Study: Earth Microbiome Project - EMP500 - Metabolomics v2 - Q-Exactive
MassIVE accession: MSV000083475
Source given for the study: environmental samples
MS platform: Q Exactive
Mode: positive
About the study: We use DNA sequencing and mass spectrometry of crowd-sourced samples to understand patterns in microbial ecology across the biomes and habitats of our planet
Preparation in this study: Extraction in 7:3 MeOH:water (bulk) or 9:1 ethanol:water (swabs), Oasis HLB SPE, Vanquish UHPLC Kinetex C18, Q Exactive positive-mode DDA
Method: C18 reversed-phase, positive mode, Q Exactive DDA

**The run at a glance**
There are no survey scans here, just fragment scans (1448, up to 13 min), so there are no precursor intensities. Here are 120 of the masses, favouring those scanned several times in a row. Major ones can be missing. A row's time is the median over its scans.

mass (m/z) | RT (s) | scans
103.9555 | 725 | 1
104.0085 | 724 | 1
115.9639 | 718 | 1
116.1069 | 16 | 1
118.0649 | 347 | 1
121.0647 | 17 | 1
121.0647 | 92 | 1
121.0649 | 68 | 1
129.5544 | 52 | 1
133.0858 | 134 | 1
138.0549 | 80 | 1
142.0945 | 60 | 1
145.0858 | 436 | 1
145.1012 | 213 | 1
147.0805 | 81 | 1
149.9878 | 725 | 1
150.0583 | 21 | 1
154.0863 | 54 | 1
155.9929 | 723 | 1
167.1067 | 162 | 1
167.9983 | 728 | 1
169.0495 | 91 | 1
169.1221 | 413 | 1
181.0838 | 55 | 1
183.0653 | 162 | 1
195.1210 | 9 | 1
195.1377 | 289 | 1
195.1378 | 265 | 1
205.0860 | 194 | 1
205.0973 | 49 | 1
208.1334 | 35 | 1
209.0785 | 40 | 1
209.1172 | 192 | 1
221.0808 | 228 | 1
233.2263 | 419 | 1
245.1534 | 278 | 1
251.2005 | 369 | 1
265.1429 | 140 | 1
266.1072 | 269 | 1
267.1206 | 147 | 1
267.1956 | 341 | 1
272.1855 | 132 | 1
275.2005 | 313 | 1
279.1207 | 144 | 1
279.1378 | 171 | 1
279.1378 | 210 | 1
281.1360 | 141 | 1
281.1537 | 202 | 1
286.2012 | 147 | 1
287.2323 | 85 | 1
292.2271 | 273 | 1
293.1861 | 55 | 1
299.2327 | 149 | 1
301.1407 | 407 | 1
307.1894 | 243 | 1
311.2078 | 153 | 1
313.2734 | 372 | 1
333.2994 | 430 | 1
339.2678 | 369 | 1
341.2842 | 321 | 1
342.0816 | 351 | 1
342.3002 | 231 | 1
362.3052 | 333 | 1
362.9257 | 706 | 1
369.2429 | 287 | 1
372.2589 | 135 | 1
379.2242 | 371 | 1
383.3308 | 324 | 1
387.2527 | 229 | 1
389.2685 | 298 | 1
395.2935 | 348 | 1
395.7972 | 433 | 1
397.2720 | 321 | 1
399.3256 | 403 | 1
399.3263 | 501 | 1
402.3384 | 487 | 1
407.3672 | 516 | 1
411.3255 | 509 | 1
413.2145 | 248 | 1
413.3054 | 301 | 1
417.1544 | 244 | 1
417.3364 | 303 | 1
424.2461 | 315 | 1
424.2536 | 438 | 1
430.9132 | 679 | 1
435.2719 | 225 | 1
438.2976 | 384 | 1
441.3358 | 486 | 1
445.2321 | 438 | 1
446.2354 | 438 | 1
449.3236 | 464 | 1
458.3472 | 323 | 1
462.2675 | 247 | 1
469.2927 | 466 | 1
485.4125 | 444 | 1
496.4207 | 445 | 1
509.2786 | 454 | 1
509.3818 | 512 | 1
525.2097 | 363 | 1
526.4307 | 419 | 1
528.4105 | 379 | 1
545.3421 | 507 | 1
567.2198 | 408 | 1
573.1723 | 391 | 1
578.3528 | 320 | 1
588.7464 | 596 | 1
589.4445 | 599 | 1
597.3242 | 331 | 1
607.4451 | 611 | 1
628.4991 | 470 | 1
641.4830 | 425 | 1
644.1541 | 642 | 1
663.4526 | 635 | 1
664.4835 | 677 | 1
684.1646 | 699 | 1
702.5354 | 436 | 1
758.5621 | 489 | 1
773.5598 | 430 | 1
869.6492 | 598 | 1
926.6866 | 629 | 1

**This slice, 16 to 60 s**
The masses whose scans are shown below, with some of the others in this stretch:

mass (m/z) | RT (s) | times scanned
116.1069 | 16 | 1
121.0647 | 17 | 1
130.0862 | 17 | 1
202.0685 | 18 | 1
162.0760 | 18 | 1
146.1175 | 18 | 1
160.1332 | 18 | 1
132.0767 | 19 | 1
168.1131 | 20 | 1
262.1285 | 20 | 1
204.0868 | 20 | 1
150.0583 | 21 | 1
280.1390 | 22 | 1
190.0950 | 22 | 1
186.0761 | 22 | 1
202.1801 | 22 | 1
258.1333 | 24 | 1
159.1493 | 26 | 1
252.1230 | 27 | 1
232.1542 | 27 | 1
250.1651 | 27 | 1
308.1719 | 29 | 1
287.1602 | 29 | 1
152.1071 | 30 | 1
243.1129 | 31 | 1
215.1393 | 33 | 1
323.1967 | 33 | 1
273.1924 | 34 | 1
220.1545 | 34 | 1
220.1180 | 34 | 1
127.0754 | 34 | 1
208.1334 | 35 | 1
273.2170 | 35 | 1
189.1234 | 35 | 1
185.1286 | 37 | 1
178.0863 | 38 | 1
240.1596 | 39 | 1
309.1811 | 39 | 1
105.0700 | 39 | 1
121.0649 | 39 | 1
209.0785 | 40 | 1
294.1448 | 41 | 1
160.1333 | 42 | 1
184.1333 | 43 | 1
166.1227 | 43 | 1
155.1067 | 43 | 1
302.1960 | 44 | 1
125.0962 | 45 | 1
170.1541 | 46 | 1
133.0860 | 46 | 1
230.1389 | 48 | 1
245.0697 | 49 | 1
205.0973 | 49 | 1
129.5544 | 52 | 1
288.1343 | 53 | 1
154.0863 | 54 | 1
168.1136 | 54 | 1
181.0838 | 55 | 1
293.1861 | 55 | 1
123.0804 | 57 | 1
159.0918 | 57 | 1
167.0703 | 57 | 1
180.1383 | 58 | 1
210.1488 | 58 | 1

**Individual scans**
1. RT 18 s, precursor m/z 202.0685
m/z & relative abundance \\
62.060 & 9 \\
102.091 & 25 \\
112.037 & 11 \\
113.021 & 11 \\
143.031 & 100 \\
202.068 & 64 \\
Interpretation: Likely formula C6H13NO5 ([M+Na]+, ion C6H13NNaO5+). Confidence 0.96. Class: Organooxygen compounds.
Assigned peaks:
- 62.060: C2H8NO+ (loss of C4H5NaO4)
- 112.037: C3H7NNaO2+ (loss of C3H6O3)
- 113.021: C3H6NaO3+ (loss of C3H7NO2)
- 143.031: C4H8NaO4+ (loss of C2H5NO)
- 202.068: precursor

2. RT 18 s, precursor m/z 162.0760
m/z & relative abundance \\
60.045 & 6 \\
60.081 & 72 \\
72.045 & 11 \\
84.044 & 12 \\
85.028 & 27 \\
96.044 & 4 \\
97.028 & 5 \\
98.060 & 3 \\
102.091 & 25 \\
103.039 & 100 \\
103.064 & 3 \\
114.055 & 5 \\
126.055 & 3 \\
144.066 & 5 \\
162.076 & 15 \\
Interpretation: Composition C6H12NO4+; not identified further. Confidence 1.00.
Assigned peaks:
- 60.045: C2H6NO+ (loss of C4H6O3)
- 60.081: C3H10N+ (loss of C3H2O4)
- 72.045: C3H6NO+ (loss of C3H6O3)
- 84.044: C4H6NO+ (loss of C2H6O3)
- 85.028: C4H5O2+ (loss of C2H7NO2)
- 96.044: C5H6NO+
- 97.028: C5H5O2+
- 103.039: C4H7O3+ (loss of C2H5NO)
- 114.055: C5H8NO2+ (loss of CH4O2)
- 144.066: C6H10NO3+ (loss of H2O)
- 162.076: precursor

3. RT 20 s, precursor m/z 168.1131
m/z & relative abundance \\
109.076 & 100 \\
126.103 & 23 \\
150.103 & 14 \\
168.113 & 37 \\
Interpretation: Likely formula C8H13N3O ([M+H]+, ion C8H14N3O+). Confidence 0.99.
Assigned peaks:
- 109.076: C6H9N2+ (loss of C2H5NO)
- 126.103: C6H12N3+ (loss of C2H2O)
- 150.103: C8H12N3+ (loss of H2O)
- 168.113: precursor
Structure candidates for C8H13N3O [M+H]+, most likely first:
- N-[2-(1-methylimidazol-4-yl)ethyl]acetamide, CC(=O)NCCc1cn(C)cn1: 17%
- CC(=O)N(C)CCc1c[nH]cn1 (in silico): 12%
- N-[2-(2-methyl-1H-imidazol-5-yl)ethyl]acetamide, CC(=O)NCCc1cnc(C)[nH]1: 9%
- other: 62%

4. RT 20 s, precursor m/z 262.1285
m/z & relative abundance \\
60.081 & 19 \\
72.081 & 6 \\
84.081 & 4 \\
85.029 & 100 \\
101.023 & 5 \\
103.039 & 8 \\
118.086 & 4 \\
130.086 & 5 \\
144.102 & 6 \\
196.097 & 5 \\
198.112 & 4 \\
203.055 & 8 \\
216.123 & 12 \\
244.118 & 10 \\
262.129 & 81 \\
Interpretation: Lipid: CAR 4:1;O2 (C11H19NO6, [M+H]+).
Assigned peaks:
- 60.081: C3H10N+
- 72.081: C4H10N+ (loss of C7H10O6)
- 84.081: C5H10N+ (loss of C6H10O6)
- 85.029: C4H5O2+ (loss of C7H15NO4)
- 101.023: C4H5O3+ (loss of C7H15NO3)
- 103.039: C4H7O3+ (loss of C7H13NO3)
- 118.086: C5H12NO2+ (loss of C6H8O4)
- 130.086: C6H12NO2+ (loss of C5H8O4)
- 144.102: C7H14NO2+ (loss of C4H6O4)
- 196.097: C10H14NO3+
- 203.055: C8H11O6+ (loss of C3H9N)
- 216.123: C10H18NO4+ (loss of CH2O2)
- 244.118: C11H18NO5+ (loss of H2O)
- 262.129: precursor

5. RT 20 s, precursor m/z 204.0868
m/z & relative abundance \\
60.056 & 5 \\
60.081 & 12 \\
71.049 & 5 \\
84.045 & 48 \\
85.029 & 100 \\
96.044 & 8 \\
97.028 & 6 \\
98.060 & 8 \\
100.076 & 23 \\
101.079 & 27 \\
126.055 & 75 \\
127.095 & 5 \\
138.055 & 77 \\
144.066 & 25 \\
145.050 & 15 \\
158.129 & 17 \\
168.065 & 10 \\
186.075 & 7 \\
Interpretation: Tentatively N-acetylglucosamine, CC(=O)NC1C(O)OC(CO)C(O)C1O (C8H15NO6, [M+H-H2O]+). Confidence 0.55. Class: Organooxygen compounds.
Assigned peaks:
- 60.081: C3H10N+ (loss of C5H4O5)
- 71.049: C4H7O+ (loss of C4H7NO4)
- 84.045: C4H6NO+ (loss of C4H8O4)
- 85.029: C4H5O2+ (loss of C4H9NO3)
- 96.044: C5H6NO+ (loss of C3H8O4)
- 97.028: C5H5O2+ (loss of C3H9NO3)
- 98.060: C5H8NO+ (loss of C3H6O4)
- 100.076: C5H10NO+ (loss of C3H4O4)
- 126.055: C6H8NO2+ (loss of C2H6O3)
- 138.055: C7H8NO2+
- 144.066: C6H10NO3+ (loss of C2H4O2)
- 145.050: C6H9O4+ (loss of C2H5NO)
- 168.065: C8H10NO3+ (loss of 2 H2O)
- 186.075: C8H12NO4+ (loss of H2O)
Structure candidates, most likely first:
- N-acetylglucosamine, CC(=O)NC1C(O)OC(CO)C(O)C1O as [M+H-H2O]+: 55%
- N-Acetyl-glucopyranosylamine, CC(=O)NC1OC(CO)C(O)C(O)C1O as [M+H-H2O]+: 9%
- CC1=NC2C(O1)OC(CO)C(O)C2O as [M+H]+: 3%
- other: 33%

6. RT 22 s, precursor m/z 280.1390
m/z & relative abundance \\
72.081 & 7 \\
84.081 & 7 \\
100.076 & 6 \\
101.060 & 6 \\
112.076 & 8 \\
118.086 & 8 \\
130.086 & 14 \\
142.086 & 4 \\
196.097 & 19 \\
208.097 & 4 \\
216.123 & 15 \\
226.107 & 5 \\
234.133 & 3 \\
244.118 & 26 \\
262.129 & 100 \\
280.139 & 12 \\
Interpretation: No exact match. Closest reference: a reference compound, CC(CO)NC(C=O)C(O)C(O)C(O)CO ([M+H]+ 238.1285), shifted by +42.0106 (+C2H2O). 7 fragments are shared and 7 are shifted. So [M+H]+ of C11H21NO7. The scaffold is a hypothesis.
Assigned peaks:
- 84.081: C5H10N+ (loss of C6H12O7)
- 100.076: C5H10NO+ (loss of C6H12O6)
- 112.076: C6H10NO+ (loss of C5H12O6)
- 118.086: C5H12NO2+ (loss of C6H10O5)
- 130.086: C6H12NO2+ (loss of C5H10O5)
- 142.086: C7H12NO2+ (loss of C4H10O5)
- 196.097: C10H14NO3+
- 208.097: C11H14NO3+
- 216.123: C10H18NO4+ (loss of CH2O2 + H2O)
- 226.107: C11H16NO4+ (loss of 3 H2O)
- 244.118: C11H18NO5+ (loss of 2 H2O)
- 262.129: C11H20NO6+ (loss of H2O)
- 280.139: precursor

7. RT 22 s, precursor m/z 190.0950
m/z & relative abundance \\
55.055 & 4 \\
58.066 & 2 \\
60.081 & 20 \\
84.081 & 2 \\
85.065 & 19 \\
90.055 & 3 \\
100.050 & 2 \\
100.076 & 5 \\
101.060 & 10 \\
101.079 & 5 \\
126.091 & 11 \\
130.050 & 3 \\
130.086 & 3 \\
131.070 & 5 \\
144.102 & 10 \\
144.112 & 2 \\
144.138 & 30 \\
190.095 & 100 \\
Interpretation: Elutes with scan 3, and the two masses fit one molecule, C8H13N3O, as [M+H]+ there and [M+Na]+ here. So this ion is probably C8H13N3NaO+.
Assigned peaks:
- 55.055: C4H7+ (loss of C4H6N3NaO)
- 58.066: C3H8N+ (loss of C5H5N2NaO)
- 60.081: C3H10N+ (loss of C5H3N2NaO)
- 84.081: C5H10N+ (loss of C3H3N2NaO)
- 85.065: C5H9O+ (loss of C3H4N3Na)
- 100.050: C3H6N3O+ (loss of C5H7Na)
- 100.076: C5H10NO+ (loss of C3H3N2Na)
- 126.091: C7H12NO+ (loss of CHN2Na)
- 130.050: C6H7N2Na+•
- 190.095: precursor

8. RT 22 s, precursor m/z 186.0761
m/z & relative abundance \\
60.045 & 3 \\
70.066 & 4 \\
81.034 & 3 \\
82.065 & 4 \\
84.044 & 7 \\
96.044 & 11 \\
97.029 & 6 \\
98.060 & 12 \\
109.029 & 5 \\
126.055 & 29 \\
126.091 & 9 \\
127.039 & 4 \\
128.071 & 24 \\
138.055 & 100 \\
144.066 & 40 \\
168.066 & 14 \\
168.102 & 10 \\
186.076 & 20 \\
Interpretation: Comes out with scan 5, and together they fit one molecule, C8H15NO6, as [M+H-H2O]+ there and [M+H-2H2O]+ here. The ion is then C8H12NO4+.
Assigned peaks:
- 70.066: C4H8N+ (loss of C4H4O4)
- 82.065: C5H8N+ (loss of C3H4O4)
- 84.044: C4H6NO+ (loss of C4H6O3)
- 96.044: C5H6NO+ (loss of C3H6O3)
- 97.029: C5H5O2+ (loss of C3H7NO2)
- 98.060: C5H8NO+ (loss of C3H4O3)
- 109.029: C6H5O2+ (loss of C2H7NO2)
- 126.055: C6H8NO2+ (loss of C2H4O2)
- 128.071: C6H10NO2+ (loss of C2H2O2)
- 138.055: C7H8NO2+ (loss of CH4O2)
- 144.066: C6H10NO3+ (loss of C2H2O)
- 168.066: C8H10NO3+ (loss of H2O)
- 186.076: precursor

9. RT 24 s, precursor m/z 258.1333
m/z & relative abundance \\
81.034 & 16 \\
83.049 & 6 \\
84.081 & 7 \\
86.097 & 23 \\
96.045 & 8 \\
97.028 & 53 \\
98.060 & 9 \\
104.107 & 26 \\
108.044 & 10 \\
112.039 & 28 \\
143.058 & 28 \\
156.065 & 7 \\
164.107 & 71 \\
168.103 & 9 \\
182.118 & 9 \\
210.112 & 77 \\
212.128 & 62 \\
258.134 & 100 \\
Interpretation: Composition C12H20NO5+; not identified further. Confidence 0.99. Class: Carboxylic acids and derivatives.
Assigned peaks:
- 81.034: C5H5O+ (loss of C7H15NO4)
- 83.049: C5H7O+ (loss of C7H13NO4)
- 84.081: C5H10N+ (loss of C7H10O5)
- 86.097: C5H12N+ (loss of C7H8O5)
- 96.045: C5H6NO+ (loss of C7H14O4)
- 97.028: C5H5O2+ (loss of C7H15NO3)
- 98.060: C5H8NO+ (loss of C7H12O4)
- 104.107: C5H14NO+ (loss of C7H6O4)
- 108.044: C6H6NO+ (loss of C6H14O4)
- 112.039: C5H6NO2+ (loss of C7H14O3)
- 156.065: C7H10NO3+ (loss of C5H10O2)
- 164.107: C10H14NO+ (loss of C2H6O4)
- 168.103: C9H14NO2+ (loss of C3H6O3)
- 182.118: C10H16NO2+ (loss of C2H4O3)
- 210.112: C11H16NO3+ (loss of CH4O2)
- 212.128: C11H18NO3+ (loss of CH2O2)
- 258.134: precursor

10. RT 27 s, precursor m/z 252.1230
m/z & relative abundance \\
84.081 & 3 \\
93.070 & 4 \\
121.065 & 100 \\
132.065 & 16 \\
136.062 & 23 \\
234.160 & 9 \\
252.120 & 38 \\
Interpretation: Composition C13H18NO4+; not identified further. Confidence 0.99.
Assigned peaks:
- 93.070: C7H9+ (loss of C6H9NO4)
- 121.065: C8H9O+ (loss of C5H9NO3)
- 132.065: C5H10NO3+ (loss of C8H8O)
- 252.120: precursor

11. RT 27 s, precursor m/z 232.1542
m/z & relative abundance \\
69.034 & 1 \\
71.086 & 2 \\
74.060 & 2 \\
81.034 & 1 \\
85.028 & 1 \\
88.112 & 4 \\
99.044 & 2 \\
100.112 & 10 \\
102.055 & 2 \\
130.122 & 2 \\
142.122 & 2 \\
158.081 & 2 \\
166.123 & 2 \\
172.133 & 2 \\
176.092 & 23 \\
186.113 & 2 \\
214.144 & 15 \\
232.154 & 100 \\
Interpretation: Composition C11H22NO4+; not identified further. Confidence 0.99.
Assigned peaks:
- 69.034: C4H5O+ (loss of C7H17NO3)
- 71.086: C5H11+ (loss of C6H11NO4)
- 74.060: C3H8NO+ (loss of C8H14O3)
- 81.034: C5H5O+
- 85.028: C4H5O2+ (loss of C7H17NO2)
- 88.112: C5H14N+ (loss of C6H8O4)
- 99.044: C5H7O2+ (loss of C6H15NO2)
- 100.112: C6H14N+ (loss of C5H8O4)
- 102.055: C4H8NO2+ (loss of C7H14O2)
- 130.122: C7H16NO+ (loss of C4H6O3)
- 142.122: C8H16NO+ (loss of C3H6O3)
- 158.081: C7H12NO3+ (loss of C4H10O)
- 166.123: C10H16NO+
- 172.133: C9H18NO2+ (loss of C2H4O2)
- 176.092: C7H14NO4+ (loss of C4H8)
- 186.113: C9H16NO3+ (loss of C2H6O)
- 214.144: C11H20NO3+ (loss of H2O)
- 232.154: precursor

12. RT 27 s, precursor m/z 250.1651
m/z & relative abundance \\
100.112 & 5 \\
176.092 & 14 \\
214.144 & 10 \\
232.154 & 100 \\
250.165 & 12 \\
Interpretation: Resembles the [M+H]+ spectrum of *NC(C=O)C(O)C(O)C(O)CO with * = one 10:1 alkyl chain (m/z 318.2275); the precursor differs by -C5H8. 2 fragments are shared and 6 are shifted. So [M+H]+ of C11H23NO5. Treat the relationship as a lead only.
Assigned peaks:
- 100.112: C6H14N+ (loss of C5H10O5)
- 176.092: C7H14NO4+ (loss of C4H10O)
- 214.144: C11H20NO3+ (loss of 2 H2O)
- 232.154: C11H22NO4+ (loss of H2O)
- 250.165: precursor

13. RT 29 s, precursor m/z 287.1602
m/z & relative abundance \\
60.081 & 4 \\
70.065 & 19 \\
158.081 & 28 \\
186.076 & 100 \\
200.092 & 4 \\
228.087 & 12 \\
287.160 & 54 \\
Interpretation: Losses from the precursor: C3H9N to 228.087. Ranked ion formulas (unconfirmed): C13H23N2O5+, score 0.86. If right, neutral C13H22N2O5, [M+H]+. If C13H23N2O5+: assigned product ions: 228.087 C10H14NO5+, 186.076 C8H12NO4+, 158.081 C7H12NO3+, 70.065 C4H8N+, 60.081 C3H10N+.

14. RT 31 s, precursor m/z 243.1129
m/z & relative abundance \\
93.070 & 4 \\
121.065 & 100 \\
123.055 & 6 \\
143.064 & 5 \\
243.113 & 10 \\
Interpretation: Composition C14H15N2O2+; not identified further. Confidence 0.97.
Assigned peaks:
- 93.070: C7H9+ (loss of C7H6N2O2)
- 121.065: C8H9O+ (loss of C6H6N2O)
- 123.055: C6H7N2O+ (loss of C8H8O)
- 243.113: precursor

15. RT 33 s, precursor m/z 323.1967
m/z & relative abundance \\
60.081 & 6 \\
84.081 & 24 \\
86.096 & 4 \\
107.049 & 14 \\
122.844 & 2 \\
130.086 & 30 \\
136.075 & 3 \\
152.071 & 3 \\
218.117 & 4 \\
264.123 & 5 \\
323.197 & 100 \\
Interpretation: Best ion formula, uncertain: C17H27N2O4+. Confidence 0.73. Class: Carboxylic acids and derivatives.
Assigned peaks:
- 60.081: C3H10N+
- 84.081: C5H10N+
- 86.096: C5H12N+
- 107.049: C7H7O+
- 130.086: C6H12NO2+ (loss of C11H15NO2)
- 136.075: C8H10NO+ (loss of C9H17NO3)
- 152.071: C8H10NO2+ (loss of C9H17NO2)
- 218.117: C13H16NO2+ (loss of C4H11NO2)
- 264.123: C14H18NO4+ (loss of C3H9N)
- 323.197: precursor

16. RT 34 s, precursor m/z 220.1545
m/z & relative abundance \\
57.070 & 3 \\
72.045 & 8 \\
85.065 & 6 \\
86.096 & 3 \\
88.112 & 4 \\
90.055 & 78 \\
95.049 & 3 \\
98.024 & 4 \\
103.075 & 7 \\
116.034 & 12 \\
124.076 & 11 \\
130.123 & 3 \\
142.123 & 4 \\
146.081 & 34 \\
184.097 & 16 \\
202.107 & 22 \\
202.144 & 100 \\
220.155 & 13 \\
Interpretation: Likely formula C10H21NO4 ([M+H]+, ion C10H22NO4+). Confidence 0.97.
Assigned peaks:
- 72.045: C3H6NO+ (loss of C7H16O3)
- 85.065: C5H9O+ (loss of C5H13NO3)
- 88.112: C5H14N+ (loss of C5H8O4)
- 90.055: C3H8NO2+ (loss of C7H14O2)
- 98.024: C4H4NO2+
- 103.075: C5H11O2+ (loss of C5H11NO2)
- 116.034: C4H6NO3+
- 124.076: C7H10NO+
- 142.123: C8H16NO+ (loss of C2H6O3)
- 146.081: C6H12NO3+ (loss of C4H10O)
- 202.144: C10H20NO3+ (loss of H2O)
- 220.155: precursor

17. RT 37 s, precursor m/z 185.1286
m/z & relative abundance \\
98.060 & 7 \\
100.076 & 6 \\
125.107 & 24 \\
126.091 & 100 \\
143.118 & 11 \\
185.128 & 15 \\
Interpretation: Composition C9H17N2O2+; not identified further. Confidence 1.00. Class: Pyrrolidines.
Assigned peaks:
- 98.060: C5H8NO+ (loss of C4H9NO)
- 100.076: C5H10NO+ (loss of C4H7NO)
- 125.107: C7H13N2+ (loss of C2H4O2)
- 126.091: C7H12NO+ (loss of C2H5NO)
- 143.118: C7H15N2O+ (loss of C2H2O)
- 185.128: precursor

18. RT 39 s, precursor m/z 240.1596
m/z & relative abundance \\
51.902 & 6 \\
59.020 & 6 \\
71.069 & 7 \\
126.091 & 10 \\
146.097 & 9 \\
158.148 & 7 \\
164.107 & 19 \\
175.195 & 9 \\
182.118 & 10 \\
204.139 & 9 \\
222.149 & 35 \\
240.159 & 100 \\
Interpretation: Likely formula C13H21NO3 ([M+H]+, ion C13H22NO3+). Confidence 0.84.
Assigned peaks:
- 126.091: C7H12NO+ (loss of C6H10O2)
- 146.097: C10H12N+
- 164.107: C10H14NO+ (loss of C3H8O2)
- 182.118: C10H16NO2+ (loss of C3H6O)
- 204.139: C13H18NO+ (loss of 2 H2O)
- 222.149: C13H20NO2+ (loss of H2O)
- 240.159: precursor

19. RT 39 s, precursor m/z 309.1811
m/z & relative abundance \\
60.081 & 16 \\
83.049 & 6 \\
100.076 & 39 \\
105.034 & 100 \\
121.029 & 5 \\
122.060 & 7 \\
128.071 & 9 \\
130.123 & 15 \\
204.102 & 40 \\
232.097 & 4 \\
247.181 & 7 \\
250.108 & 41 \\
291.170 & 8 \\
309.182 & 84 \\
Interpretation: Composition C16H25N2O4+; not identified further. Confidence 0.98.
Assigned peaks:
- 60.081: C3H10N+
- 83.049: C5H7O+
- 100.076: C5H10NO+
- 105.034: C7H5O+
- 121.029: C7H5O2+ (loss of C9H20N2O2)
- 122.060: C7H8NO+ (loss of C9H17NO3)
- 128.071: C6H10NO2+ (loss of C10H15NO2)
- 130.123: C7H16NO+ (loss of C9H9NO3)
- 204.102: C12H14NO2+ (loss of C4H11NO2)
- 232.097: C13H14NO3+
- 247.181: C15H23N2O+ (loss of CH2O3)
- 250.108: C13H16NO4+ (loss of C3H9N)
- 291.170: C16H23N2O3+ (loss of H2O)
- 309.182: precursor

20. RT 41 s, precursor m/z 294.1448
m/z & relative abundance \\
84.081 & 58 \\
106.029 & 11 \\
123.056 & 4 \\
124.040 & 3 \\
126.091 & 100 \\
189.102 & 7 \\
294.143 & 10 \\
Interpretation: Likely formula C14H19N3O4 ([M+H]+, ion C14H20N3O4+). Confidence 0.99. Class: Carboxylic acids and derivatives.
Assigned peaks:
- 84.081: C5H10N+
- 106.029: C6H4NO+ (loss of C8H16N2O3)
- 123.056: C6H7N2O+ (loss of C8H13NO3)
- 126.091: C7H12NO+ (loss of C7H8N2O3)
- 189.102: C11H13N2O+ (loss of C3H7NO3)
- 294.143: precursor
Structure candidates for C14H19N3O4 [M+H]+, most likely first:
- CC(=O)NC(CCCCNC(=O)c1cccnc1)C(=O)O (in silico): 12%
- CC(=O)NCCCCC(NC(=O)c1cccnc1)C(=O)O (in silico): 7%
- other: 81%

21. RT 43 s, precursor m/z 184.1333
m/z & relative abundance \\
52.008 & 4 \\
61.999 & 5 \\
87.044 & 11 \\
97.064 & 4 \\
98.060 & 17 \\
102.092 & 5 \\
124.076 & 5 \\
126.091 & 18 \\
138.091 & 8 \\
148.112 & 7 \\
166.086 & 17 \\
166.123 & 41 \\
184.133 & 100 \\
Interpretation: Composition C10H18NO2+; not identified further. Confidence 0.97.
Assigned peaks:
- 87.044: C4H7O2+ (loss of C6H11N)
- 97.064: C6H9O+ (loss of C4H9NO)
- 98.060: C5H8NO+ (loss of C5H10O)
- 102.092: C5H12NO+ (loss of C5H6O)
- 124.076: C7H10NO+ (loss of C3H8O)
- 126.091: C7H12NO+ (loss of C3H6O)
- 138.091: C8H12NO+ (loss of C2H6O)
- 148.112: C10H14N+ (loss of 2 H2O)
- 166.123: C10H16NO+ (loss of H2O)
- 184.133: precursor

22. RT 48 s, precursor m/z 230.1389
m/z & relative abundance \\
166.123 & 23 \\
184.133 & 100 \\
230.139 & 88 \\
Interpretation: Likely formula C11H19NO4 ([M+H]+, ion C11H20NO4+). Confidence 0.98. Class: Carboxylic acids and derivatives.
Assigned peaks:
- 166.123: C10H16NO+ (loss of CH2O2 + H2O)
- 184.133: C10H18NO2+ (loss of CH2O2)
- 230.139: precursor
Structure candidates for C11H19NO4 [M+H]+, most likely first:
- 1-(5-carboxypentyl)pyrrolidine-2-carboxylic acid, O=C(O)CCCCCN1CCCC1C(=O)O: 24%
- CC(C)CC(C(=O)O)N1CCCC1C(=O)O: 13%
- O=C(O)CCCC(NC1CCCC1)C(=O)O: 5%
- C=CCCCNC(CCCC(=O)O)C(=O)O (in silico): 3%
- other: 55%

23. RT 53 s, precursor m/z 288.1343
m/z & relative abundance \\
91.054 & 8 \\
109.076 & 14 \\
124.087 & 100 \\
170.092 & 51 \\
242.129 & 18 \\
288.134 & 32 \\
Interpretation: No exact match. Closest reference: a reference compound, O=C(Cc1ccccc1)NC(Cc1cnc[nH]1)C(=O)O ([M+H]+ 274.1186), shifted by +14.0157 (+CH2). 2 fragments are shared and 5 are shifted. So [M+H]+ of C15H17N3O3. Suggests one more CH2 (methylated form or homolog).
Assigned peaks:
- 91.054: C7H7+ (loss of C8H11N3O3)
- 109.076: C6H9N2+ (loss of C9H9NO3)
- 124.087: C6H10N3+ (loss of C9H8O3)
- 170.092: C7H12N3O2+ (loss of C8H6O)
- 242.129: C14H16N3O+ (loss of CH2O2)
- 288.134: precursor

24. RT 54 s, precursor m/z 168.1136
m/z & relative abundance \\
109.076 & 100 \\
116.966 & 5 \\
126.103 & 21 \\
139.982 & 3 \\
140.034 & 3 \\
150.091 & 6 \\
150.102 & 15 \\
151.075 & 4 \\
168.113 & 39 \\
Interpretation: Likely formula C8H13N3O ([M+H]+, ion C8H14N3O+). Confidence 0.97.
Assigned peaks:
- 109.076: C6H9N2+ (loss of C2H5NO)
- 126.103: C6H12N3+ (loss of C2H2O)
- 150.102: C8H12N3+ (loss of H2O)
- 168.113: precursor
Structure candidates for C8H13N3O [M+H]+, most likely first:
- N-[2-(1-methylimidazol-4-yl)ethyl]acetamide, CC(=O)NCCc1cn(C)cn1: 17%
- CC(=O)N(C)CCc1c[nH]cn1 (in silico): 12%
- N-[2-(2-methyl-1H-imidazol-5-yl)ethyl]acetamide, CC(=O)NCCc1cnc(C)[nH]1: 9%
- other: 62%

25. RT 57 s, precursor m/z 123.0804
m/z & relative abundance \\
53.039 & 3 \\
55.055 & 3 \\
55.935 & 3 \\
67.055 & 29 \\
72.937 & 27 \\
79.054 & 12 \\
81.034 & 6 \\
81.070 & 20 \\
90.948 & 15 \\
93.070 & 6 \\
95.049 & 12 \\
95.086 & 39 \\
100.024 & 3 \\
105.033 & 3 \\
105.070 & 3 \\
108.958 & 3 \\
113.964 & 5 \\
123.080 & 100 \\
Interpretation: Composition C8H11O+; not identified further. Confidence 1.00.
Assigned peaks:
- 53.039: C4H5+ (loss of C4H6O)
- 55.055: C4H7+ (loss of C4H4O)
- 67.055: C5H7+ (loss of C3H4O)
- 79.054: C6H7+ (loss of C2H4O)
- 81.034: C5H5O+ (loss of C3H6)
- 81.070: C6H9+ (loss of C2H2O)
- 93.070: C7H9+ (loss of CH2O)
- 95.049: C6H7O+ (loss of C2H4)
- 95.086: C7H11+ (loss of CO)
- 105.070: C8H9+ (loss of H2O)
- 123.080: precursor

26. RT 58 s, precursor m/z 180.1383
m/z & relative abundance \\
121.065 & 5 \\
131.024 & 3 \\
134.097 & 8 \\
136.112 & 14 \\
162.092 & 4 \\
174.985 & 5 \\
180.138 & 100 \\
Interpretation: Composition C11H18NO+; not identified further. Confidence 0.97.
Assigned peaks:
- 121.065: C8H9O+ (loss of C3H9N)
- 134.097: C9H12N+ (loss of C2H6O)
- 136.112: C9H14N+ (loss of C2H4O)
- 180.138: precursor

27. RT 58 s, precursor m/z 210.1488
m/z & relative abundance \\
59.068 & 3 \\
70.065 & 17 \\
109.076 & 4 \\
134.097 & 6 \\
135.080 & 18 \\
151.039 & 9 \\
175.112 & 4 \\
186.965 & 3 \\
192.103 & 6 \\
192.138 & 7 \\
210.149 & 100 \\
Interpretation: Composition C12H20NO2+; not identified further. Confidence 0.99.
Assigned peaks:
- 70.065: C4H8N+ (loss of C8H12O2)
- 134.097: C9H12N+ (loss of C3H8O2)
- 135.080: C9H11O+ (loss of C3H9NO)
- 175.112: C12H15O+ (loss of H2O + NH3)
- 192.138: C12H18NO+ (loss of H2O)
- 210.149: precursor

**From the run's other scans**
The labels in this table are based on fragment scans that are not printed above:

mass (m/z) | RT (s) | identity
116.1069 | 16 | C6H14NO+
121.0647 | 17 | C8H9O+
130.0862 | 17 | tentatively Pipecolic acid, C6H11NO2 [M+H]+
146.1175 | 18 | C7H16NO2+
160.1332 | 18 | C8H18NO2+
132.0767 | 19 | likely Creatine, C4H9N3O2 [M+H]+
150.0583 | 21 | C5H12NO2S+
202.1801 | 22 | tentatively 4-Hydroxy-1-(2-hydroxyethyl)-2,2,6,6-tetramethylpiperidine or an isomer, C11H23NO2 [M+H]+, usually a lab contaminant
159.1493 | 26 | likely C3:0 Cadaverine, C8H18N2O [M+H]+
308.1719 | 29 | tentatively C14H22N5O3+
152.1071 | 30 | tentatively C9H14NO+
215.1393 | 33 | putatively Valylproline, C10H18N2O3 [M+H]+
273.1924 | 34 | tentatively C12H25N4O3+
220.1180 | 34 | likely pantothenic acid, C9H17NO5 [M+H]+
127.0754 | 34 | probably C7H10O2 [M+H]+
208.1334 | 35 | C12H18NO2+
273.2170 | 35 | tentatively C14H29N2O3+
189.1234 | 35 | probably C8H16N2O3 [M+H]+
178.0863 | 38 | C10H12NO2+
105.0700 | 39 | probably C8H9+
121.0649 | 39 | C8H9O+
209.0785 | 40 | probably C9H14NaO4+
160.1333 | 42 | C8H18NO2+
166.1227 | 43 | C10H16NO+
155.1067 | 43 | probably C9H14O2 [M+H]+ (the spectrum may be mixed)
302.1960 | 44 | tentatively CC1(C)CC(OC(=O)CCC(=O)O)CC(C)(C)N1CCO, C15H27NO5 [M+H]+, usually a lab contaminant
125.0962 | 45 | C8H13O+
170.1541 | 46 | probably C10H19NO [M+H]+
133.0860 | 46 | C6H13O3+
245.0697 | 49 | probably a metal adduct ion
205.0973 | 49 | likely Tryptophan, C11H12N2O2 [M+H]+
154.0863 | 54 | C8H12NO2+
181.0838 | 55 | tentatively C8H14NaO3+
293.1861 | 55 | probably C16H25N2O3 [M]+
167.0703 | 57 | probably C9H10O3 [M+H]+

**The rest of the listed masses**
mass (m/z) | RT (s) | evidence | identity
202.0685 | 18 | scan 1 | probably C6H13NO5 [M+Na]+
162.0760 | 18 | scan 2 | C6H12NO4+
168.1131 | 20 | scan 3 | probably C8H13N3O [M+H]+
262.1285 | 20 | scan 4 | CAR 4:1;O2, C11H19NO6 [M+H]+
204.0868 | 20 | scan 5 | tentatively N-acetylglucosamine, C8H15NO6 [M+H-H2O]+
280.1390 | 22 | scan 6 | probably C11H21NO7 [M+H]+
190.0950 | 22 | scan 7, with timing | probably [M+Na]+ of the molecule that gives 168.1131 (C8H13N3O)
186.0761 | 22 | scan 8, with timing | probably [M+H-2H2O]+ of the molecule that gives 204.0868 (tentatively N-acetylglucosamine)
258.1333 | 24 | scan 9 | C12H20NO5+
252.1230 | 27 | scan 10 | C13H18NO4+
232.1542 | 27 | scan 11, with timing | probably [M+H-H2O]+ of the molecule that gives 250.1651 (C11H23NO5)
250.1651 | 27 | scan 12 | probably C11H23NO5 [M+H]+
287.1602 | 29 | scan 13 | unknown
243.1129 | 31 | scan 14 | C14H15N2O2+
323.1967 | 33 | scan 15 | tentatively C17H27N2O4+
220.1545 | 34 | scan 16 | probably C10H21NO4 [M+H]+
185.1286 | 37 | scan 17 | C9H17N2O2+
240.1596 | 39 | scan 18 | probably C13H21NO3 [M+H]+
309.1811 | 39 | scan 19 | C16H25N2O4+
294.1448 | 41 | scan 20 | probably C14H19N3O4 [M+H]+
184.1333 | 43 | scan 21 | C10H18NO2+
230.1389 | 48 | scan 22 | probably C11H19NO4 [M+H]+
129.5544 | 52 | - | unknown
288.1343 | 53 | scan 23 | probably C15H17N3O3 [M+H]+
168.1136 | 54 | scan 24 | probably C8H13N3O [M+H]+
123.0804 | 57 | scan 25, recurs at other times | C8H11O+ (perhaps background, or a peak's tail)
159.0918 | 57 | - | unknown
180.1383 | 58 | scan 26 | C11H18NO+
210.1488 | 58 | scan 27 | C12H20NO2+

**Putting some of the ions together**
- At 20 s, 2 masses probably come from one molecule, C8H13N3O: 168.1131 [M+H]+ and 190.0950 [M+Na]+.
- At 20 s, 2 masses probably come from one molecule, tentatively N-acetylglucosamine (C8H15NO6): 204.0868 [M+H-H2O]+ and 186.0761 [M+H-2H2O]+.
- At 27 s, 2 masses probably come from one molecule, C11H23NO5: 250.1651 [M+H]+ and 232.1542 [M+H-H2O]+.